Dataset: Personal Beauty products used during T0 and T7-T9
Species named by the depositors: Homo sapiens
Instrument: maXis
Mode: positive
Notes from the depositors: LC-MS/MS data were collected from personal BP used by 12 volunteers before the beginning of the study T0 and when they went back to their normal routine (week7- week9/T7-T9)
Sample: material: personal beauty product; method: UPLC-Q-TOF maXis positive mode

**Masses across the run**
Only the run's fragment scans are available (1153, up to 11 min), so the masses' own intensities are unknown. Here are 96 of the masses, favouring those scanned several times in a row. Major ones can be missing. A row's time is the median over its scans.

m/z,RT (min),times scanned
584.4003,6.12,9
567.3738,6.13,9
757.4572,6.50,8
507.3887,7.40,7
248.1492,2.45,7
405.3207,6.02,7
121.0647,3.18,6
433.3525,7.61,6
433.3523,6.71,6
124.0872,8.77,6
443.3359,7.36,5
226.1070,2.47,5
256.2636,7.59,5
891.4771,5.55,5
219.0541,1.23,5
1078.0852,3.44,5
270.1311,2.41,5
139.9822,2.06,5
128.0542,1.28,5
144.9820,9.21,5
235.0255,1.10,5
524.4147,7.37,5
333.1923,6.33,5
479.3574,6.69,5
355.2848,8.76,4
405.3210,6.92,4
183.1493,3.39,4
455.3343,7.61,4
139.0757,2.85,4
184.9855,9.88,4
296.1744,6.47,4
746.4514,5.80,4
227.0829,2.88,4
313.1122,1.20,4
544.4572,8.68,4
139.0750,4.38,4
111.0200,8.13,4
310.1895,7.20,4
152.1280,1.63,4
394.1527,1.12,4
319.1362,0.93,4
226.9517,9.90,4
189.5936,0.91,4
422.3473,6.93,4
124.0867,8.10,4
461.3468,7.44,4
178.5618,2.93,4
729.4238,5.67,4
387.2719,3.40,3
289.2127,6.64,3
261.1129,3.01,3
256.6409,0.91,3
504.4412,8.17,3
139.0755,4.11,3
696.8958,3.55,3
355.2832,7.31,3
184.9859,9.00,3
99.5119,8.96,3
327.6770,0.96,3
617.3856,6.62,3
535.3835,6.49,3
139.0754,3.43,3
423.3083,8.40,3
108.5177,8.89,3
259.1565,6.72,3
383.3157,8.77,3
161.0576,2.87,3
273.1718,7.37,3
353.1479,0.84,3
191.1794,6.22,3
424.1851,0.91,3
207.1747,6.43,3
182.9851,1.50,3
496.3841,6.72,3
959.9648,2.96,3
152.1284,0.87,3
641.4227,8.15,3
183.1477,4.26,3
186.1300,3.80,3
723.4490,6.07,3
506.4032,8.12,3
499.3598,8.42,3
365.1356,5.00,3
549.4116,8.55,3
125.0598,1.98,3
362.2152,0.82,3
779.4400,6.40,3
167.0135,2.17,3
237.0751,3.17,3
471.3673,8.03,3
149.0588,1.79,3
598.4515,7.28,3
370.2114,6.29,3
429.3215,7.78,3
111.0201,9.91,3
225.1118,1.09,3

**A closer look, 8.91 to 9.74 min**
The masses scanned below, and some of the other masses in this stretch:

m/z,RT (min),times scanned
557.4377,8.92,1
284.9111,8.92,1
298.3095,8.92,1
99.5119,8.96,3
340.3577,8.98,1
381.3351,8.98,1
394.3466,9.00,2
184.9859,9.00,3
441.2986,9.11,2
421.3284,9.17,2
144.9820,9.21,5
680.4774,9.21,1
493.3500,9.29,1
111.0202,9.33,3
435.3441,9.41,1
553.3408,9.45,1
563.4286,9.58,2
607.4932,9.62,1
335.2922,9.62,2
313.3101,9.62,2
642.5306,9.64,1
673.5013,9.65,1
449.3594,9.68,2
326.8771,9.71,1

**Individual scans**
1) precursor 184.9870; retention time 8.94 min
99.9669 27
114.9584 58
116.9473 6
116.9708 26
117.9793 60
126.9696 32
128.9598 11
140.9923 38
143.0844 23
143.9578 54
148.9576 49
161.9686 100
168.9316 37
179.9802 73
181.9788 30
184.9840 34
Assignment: Reads as inorganic or metal-containing ion. Estimated probability 0.80.

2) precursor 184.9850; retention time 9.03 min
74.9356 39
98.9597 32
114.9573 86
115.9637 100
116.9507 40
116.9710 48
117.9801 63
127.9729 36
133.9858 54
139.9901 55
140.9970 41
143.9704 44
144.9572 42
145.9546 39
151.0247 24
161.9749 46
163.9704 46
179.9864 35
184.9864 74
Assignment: Reads as inorganic or metal-containing ion. This scan alone may not settle the call. Estimated probability 0.77.

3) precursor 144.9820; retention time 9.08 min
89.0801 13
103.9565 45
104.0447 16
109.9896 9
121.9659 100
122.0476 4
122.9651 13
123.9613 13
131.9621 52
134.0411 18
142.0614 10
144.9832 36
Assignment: Reads as inorganic or metal-containing ion. Estimated probability 0.80.

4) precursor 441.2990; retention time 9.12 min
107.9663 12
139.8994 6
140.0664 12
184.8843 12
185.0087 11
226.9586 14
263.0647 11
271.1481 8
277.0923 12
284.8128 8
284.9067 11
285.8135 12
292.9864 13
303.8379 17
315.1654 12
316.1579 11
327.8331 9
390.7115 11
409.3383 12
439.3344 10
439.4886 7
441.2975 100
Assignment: Best ion formula, uncertain: C26H42NaO4+. Another ion of the same compound would help confirm this. Much of the strong signal is not assigned to this ion.

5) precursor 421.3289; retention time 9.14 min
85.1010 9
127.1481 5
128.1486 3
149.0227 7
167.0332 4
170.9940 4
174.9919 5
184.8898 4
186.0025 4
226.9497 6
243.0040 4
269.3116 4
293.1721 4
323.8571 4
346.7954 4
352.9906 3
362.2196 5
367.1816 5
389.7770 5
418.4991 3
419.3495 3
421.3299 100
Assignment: Best ion formula, uncertain: C24H46NaO4+. Another ion of the same compound would help confirm this.

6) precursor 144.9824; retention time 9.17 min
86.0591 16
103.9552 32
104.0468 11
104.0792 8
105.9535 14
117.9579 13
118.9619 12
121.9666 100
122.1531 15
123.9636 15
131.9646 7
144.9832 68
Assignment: Probably not a sample metabolite as such: iron adduct ion, FeC3H7NO2+. This scan alone may not settle the call. Estimated probability 0.92.

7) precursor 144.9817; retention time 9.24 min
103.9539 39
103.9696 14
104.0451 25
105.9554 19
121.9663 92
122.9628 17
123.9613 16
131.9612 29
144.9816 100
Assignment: Reads as inorganic or metal-containing ion. Estimated probability 0.80.

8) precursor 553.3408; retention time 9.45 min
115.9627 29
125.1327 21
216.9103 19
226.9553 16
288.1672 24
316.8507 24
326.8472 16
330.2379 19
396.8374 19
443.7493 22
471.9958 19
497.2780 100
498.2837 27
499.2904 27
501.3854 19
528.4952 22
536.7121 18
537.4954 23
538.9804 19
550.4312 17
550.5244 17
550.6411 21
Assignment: Precursor loses C4H8 to 497.2780. Small ions: 125.1327 C9H17+.

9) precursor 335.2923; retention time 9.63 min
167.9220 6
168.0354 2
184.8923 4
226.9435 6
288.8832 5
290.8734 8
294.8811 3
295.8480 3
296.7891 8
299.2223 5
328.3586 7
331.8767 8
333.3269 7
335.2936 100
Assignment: Best ion formula, uncertain: C20H40NaO2+. Another ion of the same compound would help confirm this.

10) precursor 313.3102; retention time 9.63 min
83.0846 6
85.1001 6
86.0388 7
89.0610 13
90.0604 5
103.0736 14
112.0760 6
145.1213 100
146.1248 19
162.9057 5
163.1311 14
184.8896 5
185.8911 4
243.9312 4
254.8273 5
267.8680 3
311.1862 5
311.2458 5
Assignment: Assigned ions: 145.1213 C8H17O2+, 85.1001 C6H13+, 83.0846 C6H11+. Likely formula C20H40O2 ([M+H]+, ion C20H41O2+). Estimated probability 0.78.
Ranked candidates for C20H40O2 [M+H]+: 28% dodecyl octanoate, CCCCCCCCCCCCOC(=O)CCCCCCC; 8% ethyl stearate, CCCCCCCCCCCCCCCCCC(=O)OCC; 64% something else

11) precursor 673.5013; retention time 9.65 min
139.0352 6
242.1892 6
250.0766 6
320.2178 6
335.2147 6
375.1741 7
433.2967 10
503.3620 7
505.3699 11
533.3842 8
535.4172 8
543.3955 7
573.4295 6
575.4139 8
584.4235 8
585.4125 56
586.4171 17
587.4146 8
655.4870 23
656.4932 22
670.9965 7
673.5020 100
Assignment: Precursor loses H2O to 655.4870.

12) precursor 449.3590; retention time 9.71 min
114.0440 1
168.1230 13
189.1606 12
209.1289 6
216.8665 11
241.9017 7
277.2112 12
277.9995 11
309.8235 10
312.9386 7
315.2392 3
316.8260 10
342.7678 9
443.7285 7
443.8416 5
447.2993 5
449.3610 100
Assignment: Best ion formula, uncertain: C26H50NaO4+. Another ion of the same compound would help confirm this.

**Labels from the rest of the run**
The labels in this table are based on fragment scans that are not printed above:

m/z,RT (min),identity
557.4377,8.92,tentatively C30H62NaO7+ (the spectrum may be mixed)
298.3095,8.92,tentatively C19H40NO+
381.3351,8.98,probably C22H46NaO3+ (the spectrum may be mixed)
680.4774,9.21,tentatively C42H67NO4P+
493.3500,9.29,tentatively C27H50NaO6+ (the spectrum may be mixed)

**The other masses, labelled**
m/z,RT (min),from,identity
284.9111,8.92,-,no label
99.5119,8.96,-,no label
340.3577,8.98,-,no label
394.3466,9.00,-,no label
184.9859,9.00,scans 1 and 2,probably an inorganic or metal-containing ion
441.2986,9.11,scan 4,tentatively C26H42NaO4+ (the spectrum may be mixed)
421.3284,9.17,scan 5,tentatively C24H46NaO4+
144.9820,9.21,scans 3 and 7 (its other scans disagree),probably an inorganic or metal-containing ion
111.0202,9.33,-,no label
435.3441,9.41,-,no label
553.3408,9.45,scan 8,no label
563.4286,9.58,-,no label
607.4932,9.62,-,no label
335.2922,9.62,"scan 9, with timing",probably [M+Na]+ of the molecule that gives 313.3101 (C20H40O2)
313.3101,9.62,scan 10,probably C20H40O2 [M+H]+
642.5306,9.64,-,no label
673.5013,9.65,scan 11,no label
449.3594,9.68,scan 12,tentatively C26H50NaO4+
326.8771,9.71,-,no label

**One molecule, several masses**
- At 9.62 min, 2 masses probably come from one molecule, C20H40O2: 313.3101 [M+H]+ and 335.2922 [M+Na]+.